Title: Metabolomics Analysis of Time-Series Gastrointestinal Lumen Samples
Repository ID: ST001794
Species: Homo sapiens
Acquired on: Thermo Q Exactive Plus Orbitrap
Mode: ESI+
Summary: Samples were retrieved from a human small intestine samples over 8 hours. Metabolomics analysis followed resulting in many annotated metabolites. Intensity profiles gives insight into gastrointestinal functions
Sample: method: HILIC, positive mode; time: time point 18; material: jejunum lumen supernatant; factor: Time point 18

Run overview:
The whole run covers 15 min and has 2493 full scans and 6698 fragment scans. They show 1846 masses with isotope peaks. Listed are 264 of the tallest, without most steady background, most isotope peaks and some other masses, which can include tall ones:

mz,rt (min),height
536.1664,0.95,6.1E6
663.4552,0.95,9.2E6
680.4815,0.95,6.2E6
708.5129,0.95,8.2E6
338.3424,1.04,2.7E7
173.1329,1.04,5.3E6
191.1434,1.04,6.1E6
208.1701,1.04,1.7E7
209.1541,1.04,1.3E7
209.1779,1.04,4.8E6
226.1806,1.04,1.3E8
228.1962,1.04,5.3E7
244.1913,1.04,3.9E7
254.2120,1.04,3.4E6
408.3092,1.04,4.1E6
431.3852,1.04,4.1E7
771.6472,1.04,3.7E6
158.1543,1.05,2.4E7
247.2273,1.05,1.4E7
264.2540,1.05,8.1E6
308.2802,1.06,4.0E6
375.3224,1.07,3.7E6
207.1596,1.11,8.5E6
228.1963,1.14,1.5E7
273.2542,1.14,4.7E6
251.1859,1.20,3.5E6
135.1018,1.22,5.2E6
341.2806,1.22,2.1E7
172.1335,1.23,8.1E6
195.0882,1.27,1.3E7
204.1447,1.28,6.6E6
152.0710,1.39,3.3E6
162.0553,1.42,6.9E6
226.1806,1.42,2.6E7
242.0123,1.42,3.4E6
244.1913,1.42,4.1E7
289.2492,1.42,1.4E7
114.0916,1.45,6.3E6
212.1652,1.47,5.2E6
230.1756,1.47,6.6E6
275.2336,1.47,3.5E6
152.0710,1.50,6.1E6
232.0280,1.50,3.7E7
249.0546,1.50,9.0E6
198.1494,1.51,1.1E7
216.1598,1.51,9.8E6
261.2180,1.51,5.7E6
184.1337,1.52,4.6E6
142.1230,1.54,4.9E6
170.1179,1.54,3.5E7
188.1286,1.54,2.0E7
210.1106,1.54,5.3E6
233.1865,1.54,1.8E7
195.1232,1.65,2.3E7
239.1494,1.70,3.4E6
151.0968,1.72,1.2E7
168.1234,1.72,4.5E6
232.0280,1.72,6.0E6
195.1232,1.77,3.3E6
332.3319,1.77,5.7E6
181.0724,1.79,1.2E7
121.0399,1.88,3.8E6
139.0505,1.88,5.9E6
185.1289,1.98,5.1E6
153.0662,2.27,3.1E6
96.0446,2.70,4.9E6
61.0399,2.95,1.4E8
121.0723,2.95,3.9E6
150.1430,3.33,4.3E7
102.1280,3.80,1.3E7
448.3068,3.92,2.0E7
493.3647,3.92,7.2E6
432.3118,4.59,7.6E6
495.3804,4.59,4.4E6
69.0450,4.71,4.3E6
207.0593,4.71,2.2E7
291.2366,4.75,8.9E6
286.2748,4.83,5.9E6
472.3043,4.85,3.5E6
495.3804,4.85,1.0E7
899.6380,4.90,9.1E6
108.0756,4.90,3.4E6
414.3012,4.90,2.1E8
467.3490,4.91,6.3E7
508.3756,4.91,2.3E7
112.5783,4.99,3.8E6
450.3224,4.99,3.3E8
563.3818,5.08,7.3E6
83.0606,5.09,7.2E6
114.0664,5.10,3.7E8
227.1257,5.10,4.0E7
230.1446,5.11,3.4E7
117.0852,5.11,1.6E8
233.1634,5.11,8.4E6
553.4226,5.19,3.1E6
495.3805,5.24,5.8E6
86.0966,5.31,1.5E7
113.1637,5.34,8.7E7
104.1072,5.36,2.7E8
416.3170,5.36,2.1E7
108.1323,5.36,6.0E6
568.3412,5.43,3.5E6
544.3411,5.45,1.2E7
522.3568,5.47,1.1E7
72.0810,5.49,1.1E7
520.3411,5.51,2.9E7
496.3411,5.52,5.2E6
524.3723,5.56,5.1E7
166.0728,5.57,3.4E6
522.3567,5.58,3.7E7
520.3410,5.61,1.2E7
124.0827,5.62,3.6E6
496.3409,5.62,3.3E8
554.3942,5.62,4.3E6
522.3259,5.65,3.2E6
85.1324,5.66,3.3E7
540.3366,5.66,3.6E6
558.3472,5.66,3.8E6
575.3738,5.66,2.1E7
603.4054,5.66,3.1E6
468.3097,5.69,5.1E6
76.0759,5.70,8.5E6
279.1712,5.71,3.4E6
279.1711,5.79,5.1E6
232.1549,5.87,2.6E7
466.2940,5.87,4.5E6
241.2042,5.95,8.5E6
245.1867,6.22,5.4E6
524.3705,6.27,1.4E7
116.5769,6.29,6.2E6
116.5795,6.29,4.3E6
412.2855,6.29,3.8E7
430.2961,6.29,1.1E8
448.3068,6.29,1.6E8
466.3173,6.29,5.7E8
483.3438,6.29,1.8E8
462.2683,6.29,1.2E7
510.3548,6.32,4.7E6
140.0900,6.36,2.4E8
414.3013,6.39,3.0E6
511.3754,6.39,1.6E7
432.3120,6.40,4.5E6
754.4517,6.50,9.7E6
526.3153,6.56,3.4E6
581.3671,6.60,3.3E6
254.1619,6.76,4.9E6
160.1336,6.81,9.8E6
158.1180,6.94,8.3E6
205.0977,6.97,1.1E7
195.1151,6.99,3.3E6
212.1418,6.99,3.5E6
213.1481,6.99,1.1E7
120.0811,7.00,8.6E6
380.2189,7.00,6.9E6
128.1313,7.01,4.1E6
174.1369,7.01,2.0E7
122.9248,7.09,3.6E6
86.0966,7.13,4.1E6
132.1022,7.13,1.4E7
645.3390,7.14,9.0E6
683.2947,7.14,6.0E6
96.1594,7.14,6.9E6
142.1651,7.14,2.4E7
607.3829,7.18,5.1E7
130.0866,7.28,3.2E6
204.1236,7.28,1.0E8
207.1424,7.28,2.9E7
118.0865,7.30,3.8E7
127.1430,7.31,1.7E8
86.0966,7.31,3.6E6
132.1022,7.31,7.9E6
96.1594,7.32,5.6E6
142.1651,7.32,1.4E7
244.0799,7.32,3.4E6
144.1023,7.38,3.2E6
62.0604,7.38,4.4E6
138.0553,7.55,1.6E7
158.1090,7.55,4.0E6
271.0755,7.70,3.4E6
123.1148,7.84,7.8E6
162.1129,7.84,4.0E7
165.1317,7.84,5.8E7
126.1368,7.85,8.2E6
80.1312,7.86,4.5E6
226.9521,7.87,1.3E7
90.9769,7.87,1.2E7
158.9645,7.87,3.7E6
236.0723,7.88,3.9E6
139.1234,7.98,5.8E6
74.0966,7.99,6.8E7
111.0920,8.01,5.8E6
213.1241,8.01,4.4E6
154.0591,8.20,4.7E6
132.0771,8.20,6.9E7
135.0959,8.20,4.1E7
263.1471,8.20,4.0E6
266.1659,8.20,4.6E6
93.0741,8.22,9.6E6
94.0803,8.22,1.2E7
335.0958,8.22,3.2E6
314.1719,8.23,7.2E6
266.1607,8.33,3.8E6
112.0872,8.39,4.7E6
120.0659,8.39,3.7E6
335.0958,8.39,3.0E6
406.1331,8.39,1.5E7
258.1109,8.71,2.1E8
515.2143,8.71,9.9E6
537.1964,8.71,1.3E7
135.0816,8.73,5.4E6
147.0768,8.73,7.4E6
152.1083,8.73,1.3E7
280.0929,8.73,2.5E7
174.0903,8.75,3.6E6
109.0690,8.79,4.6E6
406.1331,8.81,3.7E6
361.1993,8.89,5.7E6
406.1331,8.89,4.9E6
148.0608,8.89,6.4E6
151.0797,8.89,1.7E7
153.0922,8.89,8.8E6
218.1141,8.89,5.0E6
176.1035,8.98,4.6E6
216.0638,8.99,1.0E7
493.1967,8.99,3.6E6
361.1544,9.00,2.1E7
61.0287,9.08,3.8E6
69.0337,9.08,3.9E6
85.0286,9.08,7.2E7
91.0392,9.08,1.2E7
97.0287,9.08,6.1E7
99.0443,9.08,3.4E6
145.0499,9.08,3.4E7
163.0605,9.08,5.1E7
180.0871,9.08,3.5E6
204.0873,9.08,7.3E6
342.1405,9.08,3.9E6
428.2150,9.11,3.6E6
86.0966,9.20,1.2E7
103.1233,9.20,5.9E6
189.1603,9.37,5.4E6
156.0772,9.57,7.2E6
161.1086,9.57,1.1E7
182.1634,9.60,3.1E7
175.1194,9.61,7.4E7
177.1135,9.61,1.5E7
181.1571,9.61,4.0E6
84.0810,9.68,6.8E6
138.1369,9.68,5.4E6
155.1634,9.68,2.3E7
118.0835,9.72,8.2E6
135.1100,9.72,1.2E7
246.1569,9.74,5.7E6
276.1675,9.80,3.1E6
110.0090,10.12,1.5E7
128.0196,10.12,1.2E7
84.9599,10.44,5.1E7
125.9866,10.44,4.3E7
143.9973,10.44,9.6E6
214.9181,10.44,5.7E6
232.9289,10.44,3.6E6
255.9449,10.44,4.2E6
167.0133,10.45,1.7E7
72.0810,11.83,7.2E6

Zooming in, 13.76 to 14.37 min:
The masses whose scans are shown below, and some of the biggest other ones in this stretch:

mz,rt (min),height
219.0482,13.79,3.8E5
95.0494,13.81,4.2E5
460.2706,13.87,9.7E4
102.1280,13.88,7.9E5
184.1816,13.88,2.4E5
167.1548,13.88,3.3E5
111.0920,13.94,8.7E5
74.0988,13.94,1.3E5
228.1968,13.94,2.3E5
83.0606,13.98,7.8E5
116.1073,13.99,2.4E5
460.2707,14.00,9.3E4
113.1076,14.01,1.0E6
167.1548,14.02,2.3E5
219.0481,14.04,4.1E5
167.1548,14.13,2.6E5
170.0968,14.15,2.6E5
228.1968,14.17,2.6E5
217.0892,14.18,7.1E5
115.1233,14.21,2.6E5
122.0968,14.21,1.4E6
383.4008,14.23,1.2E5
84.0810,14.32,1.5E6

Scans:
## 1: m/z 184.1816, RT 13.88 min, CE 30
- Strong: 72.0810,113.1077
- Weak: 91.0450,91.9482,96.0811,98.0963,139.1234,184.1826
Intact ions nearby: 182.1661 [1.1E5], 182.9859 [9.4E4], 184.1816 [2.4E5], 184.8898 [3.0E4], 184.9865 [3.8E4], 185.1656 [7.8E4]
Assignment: The ion is C10H22N3+. (p = 1.00).
Peak assignments:
  72.0810 C4H10N+
  113.1077 C6H13N2+ (loss of C4H9N)
  184.1826 C10H22N3+ (precursor)

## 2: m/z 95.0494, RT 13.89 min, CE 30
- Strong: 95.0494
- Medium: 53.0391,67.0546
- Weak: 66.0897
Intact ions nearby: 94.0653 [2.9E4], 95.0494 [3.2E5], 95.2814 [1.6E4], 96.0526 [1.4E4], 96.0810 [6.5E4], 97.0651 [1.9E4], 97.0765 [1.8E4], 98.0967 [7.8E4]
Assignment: The ion is C6H7O+. (p = 0.97).
Peak assignments:
  53.0391 C4H5+ (loss of C2H2O)
  67.0546 C5H7+ (loss of CO)
  95.0494 C6H7O+ (precursor)

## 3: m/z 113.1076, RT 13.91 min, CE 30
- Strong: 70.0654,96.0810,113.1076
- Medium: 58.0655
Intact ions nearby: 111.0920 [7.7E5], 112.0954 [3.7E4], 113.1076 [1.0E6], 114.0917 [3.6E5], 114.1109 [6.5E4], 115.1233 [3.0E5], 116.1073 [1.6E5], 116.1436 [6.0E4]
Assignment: Likely formula C6H12N2 ([M+H]+, ion C6H13N2+). (p = 0.96).
Peak assignments:
  58.0655 C3H8N+ (loss of C3H5N)
  70.0654 C4H8N+ (loss of C2H5N)
  96.0810 C6H10N+ (loss of NH3)
  113.1076 C6H13N2+ (precursor)

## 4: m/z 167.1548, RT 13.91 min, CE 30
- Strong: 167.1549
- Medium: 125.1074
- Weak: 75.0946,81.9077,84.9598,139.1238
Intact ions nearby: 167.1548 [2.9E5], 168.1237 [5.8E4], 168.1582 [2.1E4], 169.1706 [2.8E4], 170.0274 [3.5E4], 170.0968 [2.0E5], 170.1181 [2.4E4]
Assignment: The ion is C10H19N2+. (p = 0.99).
Peak assignments:
  125.1074 C7H13N2+ (loss of C3H6)
  139.1238 C8H15N2+ (loss of C2H4)
  167.1549 C10H19N2+ (precursor)

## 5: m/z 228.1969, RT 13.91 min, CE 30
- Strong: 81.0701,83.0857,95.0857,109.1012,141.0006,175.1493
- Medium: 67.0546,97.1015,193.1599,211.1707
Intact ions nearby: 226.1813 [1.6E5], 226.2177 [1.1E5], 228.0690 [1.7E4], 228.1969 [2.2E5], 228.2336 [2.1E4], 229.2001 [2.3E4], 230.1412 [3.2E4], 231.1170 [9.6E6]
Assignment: The ion is C13H26NO2+. (p = 1.00).
Peak assignments:
  67.0546 C5H7+
  81.0701 C6H9+
  83.0857 C6H11+
  95.0857 C7H11+
  97.1015 C7H13+
  109.1012 C8H13+
  175.1493 C13H19+ (loss of 2 H2O + NH3)
  193.1599 C13H21O+ (loss of H2O + NH3)
  211.1707 C13H23O2+ (loss of NH3)

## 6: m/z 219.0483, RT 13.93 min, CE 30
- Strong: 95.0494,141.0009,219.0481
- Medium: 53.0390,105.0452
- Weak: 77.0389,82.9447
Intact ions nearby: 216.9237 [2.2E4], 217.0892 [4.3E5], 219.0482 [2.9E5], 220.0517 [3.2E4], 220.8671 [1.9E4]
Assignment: Likely formula C12H10O2S ([M+H]+, ion C12H11O2S+). (p = 1.00).
Peak assignments:
  53.0390 C4H5+
  95.0494 C6H7O+
  141.0009 C6H5O2S+ (loss of C6H6)
  219.0481 C12H11O2S+ (precursor)
Chance of each structure for C12H10O2S [M+H]+:
  Diphenylsulfone, O=S(=O)(c1ccccc1)c1ccccc1: 0.47
  something else: 0.53

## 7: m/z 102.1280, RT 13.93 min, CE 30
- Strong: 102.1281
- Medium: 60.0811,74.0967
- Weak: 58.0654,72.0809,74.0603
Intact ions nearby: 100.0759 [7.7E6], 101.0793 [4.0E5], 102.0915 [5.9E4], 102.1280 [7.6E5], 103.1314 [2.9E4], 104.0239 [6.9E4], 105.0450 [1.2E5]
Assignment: The ion is C6H16N+. (p = 1.00). Likely class: Organonitrogen compounds.
Peak assignments:
  58.0654 C3H8N+ (loss of C3H8)
  60.0811 C3H10N+ (loss of C3H6)
  72.0809 C4H10N+ (loss of C2H6)
  74.0967 C4H12N+ (loss of C2H4)
  102.1281 C6H16N+ (precursor)

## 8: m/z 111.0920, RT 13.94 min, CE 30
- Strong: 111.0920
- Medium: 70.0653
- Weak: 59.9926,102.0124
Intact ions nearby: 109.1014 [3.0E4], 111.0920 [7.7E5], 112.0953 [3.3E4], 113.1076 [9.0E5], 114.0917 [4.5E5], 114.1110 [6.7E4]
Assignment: The ion is C6H11N2+. (p = 0.99).
Peak assignments:
  70.0653 C4H8N+ (loss of C2H3N)
  111.0920 C6H11N2+ (precursor)

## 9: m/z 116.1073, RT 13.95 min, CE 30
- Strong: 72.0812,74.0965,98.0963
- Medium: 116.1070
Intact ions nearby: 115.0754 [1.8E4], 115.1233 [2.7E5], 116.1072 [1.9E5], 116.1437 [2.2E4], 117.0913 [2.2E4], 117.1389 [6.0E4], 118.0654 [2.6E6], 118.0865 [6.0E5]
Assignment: The ion is C6H14NO+. (p = 1.00).
Peak assignments:
  72.0812 C4H10N+ (loss of C2H4O)
  74.0965 C4H12N+ (loss of C2H2O)
  98.0963 C6H12N+ (loss of H2O)
  116.1070 C6H14NO+ (precursor)

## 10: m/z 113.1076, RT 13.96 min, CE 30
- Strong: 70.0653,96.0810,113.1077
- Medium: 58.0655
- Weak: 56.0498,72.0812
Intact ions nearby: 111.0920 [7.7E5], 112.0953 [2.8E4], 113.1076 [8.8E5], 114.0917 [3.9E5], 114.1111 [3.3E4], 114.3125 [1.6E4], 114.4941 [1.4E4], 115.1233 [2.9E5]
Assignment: Likely formula C6H12N2 ([M+H]+, ion C6H13N2+). (p = 0.96).
Peak assignments:
  56.0498 C3H6N+ (loss of C3H7N)
  58.0655 C3H8N+ (loss of C3H5N)
  70.0653 C4H8N+ (loss of C2H5N)
  72.0812 C4H10N+ (loss of C2H3N)
  96.0810 C6H10N+ (loss of NH3)
  113.1077 C6H13N2+ (precursor)

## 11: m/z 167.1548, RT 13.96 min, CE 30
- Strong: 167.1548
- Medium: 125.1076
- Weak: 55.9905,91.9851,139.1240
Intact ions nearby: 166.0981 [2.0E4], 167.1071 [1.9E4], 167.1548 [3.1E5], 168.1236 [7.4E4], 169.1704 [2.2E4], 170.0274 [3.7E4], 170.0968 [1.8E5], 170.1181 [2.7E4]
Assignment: The ion is C10H19N2+. (p = 0.99).
Peak assignments:
  125.1076 C7H13N2+ (loss of C3H6)
  139.1240 C8H15N2+ (loss of C2H4)
  167.1548 C10H19N2+ (precursor)

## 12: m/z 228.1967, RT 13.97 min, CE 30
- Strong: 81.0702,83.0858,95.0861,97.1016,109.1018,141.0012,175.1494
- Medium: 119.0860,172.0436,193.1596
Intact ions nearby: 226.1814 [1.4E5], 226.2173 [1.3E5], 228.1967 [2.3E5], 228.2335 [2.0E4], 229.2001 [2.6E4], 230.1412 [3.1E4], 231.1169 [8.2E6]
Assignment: The ion is C13H26NO2+. (p = 1.00).
Peak assignments:
  81.0702 C6H9+
  83.0858 C6H11+
  95.0861 C7H11+
  97.1016 C7H13+
  109.1018 C8H13+
  119.0860 C9H11+
  175.1494 C13H19+ (loss of 2 H2O + NH3)
  193.1596 C13H21O+ (loss of H2O + NH3)

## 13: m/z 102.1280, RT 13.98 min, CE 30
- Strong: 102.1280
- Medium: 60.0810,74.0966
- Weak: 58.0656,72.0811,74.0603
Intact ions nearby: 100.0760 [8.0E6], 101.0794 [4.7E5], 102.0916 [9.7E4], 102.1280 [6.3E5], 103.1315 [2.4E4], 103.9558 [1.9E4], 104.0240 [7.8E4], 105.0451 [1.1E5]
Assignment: The ion is C6H16N+. (p = 1.00).
Peak assignments:
  58.0656 C3H8N+ (loss of C3H8)
  60.0810 C3H10N+ (loss of C3H6)
  72.0811 C4H10N+ (loss of C2H6)
  74.0966 C4H12N+ (loss of C2H4)
  102.1280 C6H16N+ (precursor)

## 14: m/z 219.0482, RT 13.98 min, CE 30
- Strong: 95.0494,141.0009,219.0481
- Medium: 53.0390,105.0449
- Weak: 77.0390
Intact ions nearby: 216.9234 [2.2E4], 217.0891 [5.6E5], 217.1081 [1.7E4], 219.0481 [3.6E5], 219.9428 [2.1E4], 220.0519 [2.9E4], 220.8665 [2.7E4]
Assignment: Likely formula C12H10O2S ([M+H]+, ion C12H11O2S+). (p = 1.00). Likely class: Benzene and substituted derivatives.
Peak assignments:
  53.0390 C4H5+
  95.0494 C6H7O+
  141.0009 C6H5O2S+ (loss of C6H6)
  219.0481 C12H11O2S+ (precursor)
Chance of each structure for C12H10O2S [M+H]+:
  Diphenylsulfone, O=S(=O)(c1ccccc1)c1ccccc1: 0.47
  something else: 0.53

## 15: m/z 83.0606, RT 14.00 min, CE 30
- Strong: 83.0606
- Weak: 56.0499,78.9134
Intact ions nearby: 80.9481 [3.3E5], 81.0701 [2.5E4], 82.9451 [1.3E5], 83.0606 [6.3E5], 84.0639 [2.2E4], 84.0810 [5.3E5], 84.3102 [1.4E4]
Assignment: Likely formula C4H6N2 ([M+H]+, ion C4H7N2+). (p = 0.93).
Peak assignments:
  56.0499 C3H6N+ (loss of HCN)
  83.0606 C4H7N2+ (precursor)
Chance of each structure for C4H6N2 [M+H]+:
  Fomepizole, Cc1cn[nH]c1: 0.45
  4-methylimidazole, Cc1cnc[nH]1: 0.08
  1-Methylimidazole, Cn1ccnc1: 0.03
  something else: 0.44

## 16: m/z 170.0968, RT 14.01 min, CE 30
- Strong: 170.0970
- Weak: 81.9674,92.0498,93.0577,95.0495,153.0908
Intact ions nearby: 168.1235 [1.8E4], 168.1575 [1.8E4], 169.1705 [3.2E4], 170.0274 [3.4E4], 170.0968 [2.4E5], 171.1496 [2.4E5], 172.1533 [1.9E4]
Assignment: The ion is C12H12N+. (p = 1.00). Likely class: Benzene and substituted derivatives.
Peak assignments:
  92.0498 C6H6N+ (loss of C6H6)
  93.0577 C6H7N+•
  170.0970 C12H12N+ (precursor)

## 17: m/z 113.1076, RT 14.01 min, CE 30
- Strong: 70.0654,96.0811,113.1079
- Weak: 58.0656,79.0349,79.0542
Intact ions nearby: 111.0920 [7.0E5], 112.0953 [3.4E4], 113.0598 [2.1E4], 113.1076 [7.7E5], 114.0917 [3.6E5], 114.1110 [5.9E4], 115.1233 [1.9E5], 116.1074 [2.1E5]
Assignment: The ion is C6H13N2+. (p = 1.00).
Peak assignments:
  58.0656 C3H8N+ (loss of C3H5N)
  70.0654 C4H8N+ (loss of C2H5N)
  96.0811 C6H10N+ (loss of NH3)
  113.1079 C6H13N2+ (precursor)

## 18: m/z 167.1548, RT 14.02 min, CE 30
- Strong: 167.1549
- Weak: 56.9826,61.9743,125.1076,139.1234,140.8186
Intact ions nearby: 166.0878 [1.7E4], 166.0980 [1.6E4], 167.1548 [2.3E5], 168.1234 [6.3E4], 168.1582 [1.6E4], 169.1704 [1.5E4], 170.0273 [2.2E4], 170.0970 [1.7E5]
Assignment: The ion is C10H19N2+. (p = 0.96).
Peak assignments:
  125.1076 C7H13N2+ (loss of C3H6)
  139.1234 C8H15N2+ (loss of C2H4)
  167.1549 C10H19N2+ (precursor)

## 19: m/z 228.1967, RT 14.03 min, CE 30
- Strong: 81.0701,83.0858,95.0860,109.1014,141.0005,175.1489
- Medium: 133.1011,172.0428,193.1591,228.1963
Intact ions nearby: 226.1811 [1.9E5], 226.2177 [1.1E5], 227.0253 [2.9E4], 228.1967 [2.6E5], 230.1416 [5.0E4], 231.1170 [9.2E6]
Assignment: The ion is C13H26NO2+. (p = 1.00).
Peak assignments:
  81.0701 C6H9+
  83.0858 C6H11+
  95.0860 C7H11+
  109.1014 C8H13+
  133.1011 C10H13+
  175.1489 C13H19+ (loss of 2 H2O + NH3)
  193.1591 C13H21O+ (loss of H2O + NH3)
  228.1963 C13H26NO2+ (precursor)

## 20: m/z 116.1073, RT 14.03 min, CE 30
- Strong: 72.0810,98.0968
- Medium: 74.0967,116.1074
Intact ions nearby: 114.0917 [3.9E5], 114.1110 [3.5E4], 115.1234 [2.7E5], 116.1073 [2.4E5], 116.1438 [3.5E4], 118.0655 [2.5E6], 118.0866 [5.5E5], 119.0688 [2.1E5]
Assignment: The ion is C6H14NO+. (p = 1.00).
Peak assignments:
  72.0810 C4H10N+ (loss of C2H4O)
  74.0967 C4H12N+ (loss of C2H2O)
  98.0968 C6H12N+ (loss of H2O)
  116.1074 C6H14NO+ (precursor)

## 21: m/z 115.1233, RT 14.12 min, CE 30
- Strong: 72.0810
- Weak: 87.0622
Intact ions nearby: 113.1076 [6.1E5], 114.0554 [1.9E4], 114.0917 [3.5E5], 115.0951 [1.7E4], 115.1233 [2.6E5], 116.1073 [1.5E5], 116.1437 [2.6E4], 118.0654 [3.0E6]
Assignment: The ion is C6H15N2+. A better scan would help confirm this. (p = 0.98).
Peak assignments:
  72.0810 C4H10N+ (loss of C2H5N)

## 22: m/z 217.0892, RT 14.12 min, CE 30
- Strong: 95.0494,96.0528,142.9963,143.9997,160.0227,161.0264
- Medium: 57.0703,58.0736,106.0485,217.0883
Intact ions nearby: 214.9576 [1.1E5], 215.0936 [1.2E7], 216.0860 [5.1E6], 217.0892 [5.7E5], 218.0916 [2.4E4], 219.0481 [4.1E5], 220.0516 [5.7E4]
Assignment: Likely magnesium adduct ion: MgC4H16N3O4Na+. (p = 0.55)

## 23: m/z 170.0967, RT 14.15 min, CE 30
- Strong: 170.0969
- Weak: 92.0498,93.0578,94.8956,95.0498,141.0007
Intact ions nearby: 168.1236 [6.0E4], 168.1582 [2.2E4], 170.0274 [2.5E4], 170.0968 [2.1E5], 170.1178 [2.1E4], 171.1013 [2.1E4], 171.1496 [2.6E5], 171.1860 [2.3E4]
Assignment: The ion is C12H12N+.

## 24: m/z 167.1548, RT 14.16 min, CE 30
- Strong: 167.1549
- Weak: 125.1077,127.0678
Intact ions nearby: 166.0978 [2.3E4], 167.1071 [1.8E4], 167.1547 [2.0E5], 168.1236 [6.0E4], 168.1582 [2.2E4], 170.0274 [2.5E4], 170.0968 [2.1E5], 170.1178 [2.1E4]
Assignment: The ion is C10H19N2+. A better scan would help confirm this. (p = 0.97).
Peak assignments:
  125.1077 C7H13N2+ (loss of C3H6)
  167.1549 C10H19N2+ (precursor)

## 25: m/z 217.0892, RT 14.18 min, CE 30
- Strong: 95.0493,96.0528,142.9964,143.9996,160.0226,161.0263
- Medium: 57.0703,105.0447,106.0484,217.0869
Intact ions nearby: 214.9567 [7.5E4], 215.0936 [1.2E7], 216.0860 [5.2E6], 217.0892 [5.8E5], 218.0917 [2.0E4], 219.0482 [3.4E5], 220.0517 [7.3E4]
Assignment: Likely magnesium adduct ion: MgC4H16N3O4Na+. (p = 0.55)

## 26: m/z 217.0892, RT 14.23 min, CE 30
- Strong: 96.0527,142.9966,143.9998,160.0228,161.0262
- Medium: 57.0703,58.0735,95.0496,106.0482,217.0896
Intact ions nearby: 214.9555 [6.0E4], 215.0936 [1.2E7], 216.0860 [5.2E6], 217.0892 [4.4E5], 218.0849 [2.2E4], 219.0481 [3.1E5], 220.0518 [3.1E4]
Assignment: Likely magnesium adduct ion: MgC4H16N3O4Na+. (p = 0.55)

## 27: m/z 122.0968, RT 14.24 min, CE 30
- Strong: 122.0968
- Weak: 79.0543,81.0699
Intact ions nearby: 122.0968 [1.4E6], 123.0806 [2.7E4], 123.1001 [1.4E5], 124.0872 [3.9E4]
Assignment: The ion is C8H12N+. A better scan would help confirm this. (p = 0.97).
Peak assignments:
  79.0543 C6H7+ (loss of C2H5N)
  81.0699 C6H9+ (loss of C2H3N)
  122.0968 C8H12N+ (precursor)

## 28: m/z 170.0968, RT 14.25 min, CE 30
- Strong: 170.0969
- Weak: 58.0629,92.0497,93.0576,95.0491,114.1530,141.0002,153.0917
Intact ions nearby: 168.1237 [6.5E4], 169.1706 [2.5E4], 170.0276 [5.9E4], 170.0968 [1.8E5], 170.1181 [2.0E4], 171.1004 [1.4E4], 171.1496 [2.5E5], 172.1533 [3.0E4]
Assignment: The ion is C12H12N+.

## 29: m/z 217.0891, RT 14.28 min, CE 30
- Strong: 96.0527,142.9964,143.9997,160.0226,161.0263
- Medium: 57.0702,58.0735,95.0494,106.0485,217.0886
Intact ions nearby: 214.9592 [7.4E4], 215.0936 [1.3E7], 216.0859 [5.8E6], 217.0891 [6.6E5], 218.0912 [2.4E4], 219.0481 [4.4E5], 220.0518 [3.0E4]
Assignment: Likely magnesium adduct ion: MgC4H16N3O4Na+. (p = 0.55)

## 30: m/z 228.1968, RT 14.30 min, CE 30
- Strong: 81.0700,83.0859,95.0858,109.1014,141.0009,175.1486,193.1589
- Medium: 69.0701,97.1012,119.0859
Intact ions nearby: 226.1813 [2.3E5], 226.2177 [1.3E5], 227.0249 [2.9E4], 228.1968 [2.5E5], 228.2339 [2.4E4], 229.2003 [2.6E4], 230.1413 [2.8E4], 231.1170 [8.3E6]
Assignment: The ion is C13H26NO2+. (p = 1.00).
Peak assignments:
  69.0701 C5H9+
  81.0700 C6H9+
  83.0859 C6H11+
  95.0858 C7H11+
  97.1012 C7H13+
  109.1014 C8H13+
  119.0859 C9H11+
  175.1486 C13H19+ (loss of 2 H2O + NH3)
  193.1589 C13H21O+ (loss of H2O + NH3)

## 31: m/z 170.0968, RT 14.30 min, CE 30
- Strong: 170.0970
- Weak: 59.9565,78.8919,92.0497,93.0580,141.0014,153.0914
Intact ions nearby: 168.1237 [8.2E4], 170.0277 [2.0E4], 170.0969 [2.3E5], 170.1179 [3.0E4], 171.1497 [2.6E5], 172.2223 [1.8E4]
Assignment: The ion is C12H12N+.

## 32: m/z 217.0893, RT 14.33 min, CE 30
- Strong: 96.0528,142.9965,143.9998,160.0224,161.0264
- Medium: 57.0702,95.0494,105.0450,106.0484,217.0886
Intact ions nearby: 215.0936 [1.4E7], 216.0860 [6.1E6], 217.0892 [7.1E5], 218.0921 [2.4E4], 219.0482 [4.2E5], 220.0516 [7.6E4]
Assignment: Likely magnesium adduct ion: MgC4H16N3O4Na+. (p = 0.55)

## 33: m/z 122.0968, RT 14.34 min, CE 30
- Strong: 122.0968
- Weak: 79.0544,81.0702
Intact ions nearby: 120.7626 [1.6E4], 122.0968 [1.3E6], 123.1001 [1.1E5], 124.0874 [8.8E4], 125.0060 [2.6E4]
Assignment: The ion is C8H12N+. A better scan would help confirm this. (p = 0.98).
Peak assignments:
  79.0544 C6H7+ (loss of C2H5N)
  81.0702 C6H9+ (loss of C2H3N)
  122.0968 C8H12N+ (precursor)

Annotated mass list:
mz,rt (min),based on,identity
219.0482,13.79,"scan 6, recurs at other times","probably C12H10O2S [M+H]+ (perhaps background, or a peak's tail)"
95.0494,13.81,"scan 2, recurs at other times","C6H7O+ (perhaps background, or a peak's tail)"
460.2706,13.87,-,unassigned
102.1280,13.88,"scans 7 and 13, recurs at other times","C6H16N+ (perhaps background, or a peak's tail)"
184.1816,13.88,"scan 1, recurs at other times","C10H22N3+ (perhaps background, or a peak's tail)"
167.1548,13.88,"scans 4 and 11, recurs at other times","C10H19N2+ (perhaps background, or a peak's tail)"
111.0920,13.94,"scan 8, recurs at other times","C6H11N2+ (perhaps background, or a peak's tail)"
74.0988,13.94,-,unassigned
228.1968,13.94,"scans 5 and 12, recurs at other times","C13H26NO2+ (perhaps background, or a peak's tail)"
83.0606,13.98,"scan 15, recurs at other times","probably C4H6N2 [M+H]+ (perhaps background, or a peak's tail)"
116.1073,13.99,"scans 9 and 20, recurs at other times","C6H14NO+ (perhaps background, or a peak's tail)"
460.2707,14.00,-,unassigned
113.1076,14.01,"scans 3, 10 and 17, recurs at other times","probably C6H12N2 [M+H]+ (perhaps background, or a peak's tail)"
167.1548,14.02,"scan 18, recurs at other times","C10H19N2+ (perhaps background, or a peak's tail)"
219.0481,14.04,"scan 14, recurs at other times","probably C12H10O2S [M+H]+ (perhaps background, or a peak's tail)"
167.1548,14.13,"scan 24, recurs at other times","probably C10H19N2+ (perhaps background, or a peak's tail)"
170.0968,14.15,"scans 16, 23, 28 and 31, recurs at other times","C12H12N+ (perhaps background, or a peak's tail)"
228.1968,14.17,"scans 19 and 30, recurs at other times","C13H26NO2+ (perhaps background, or a peak's tail)"
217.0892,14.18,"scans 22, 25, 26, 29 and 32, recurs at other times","probably a magnesium adduct ion (perhaps background, or a peak's tail)"
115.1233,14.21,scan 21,probably C6H15N2+
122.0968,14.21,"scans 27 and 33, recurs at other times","probably C8H12N+ (perhaps background, or a peak's tail)"
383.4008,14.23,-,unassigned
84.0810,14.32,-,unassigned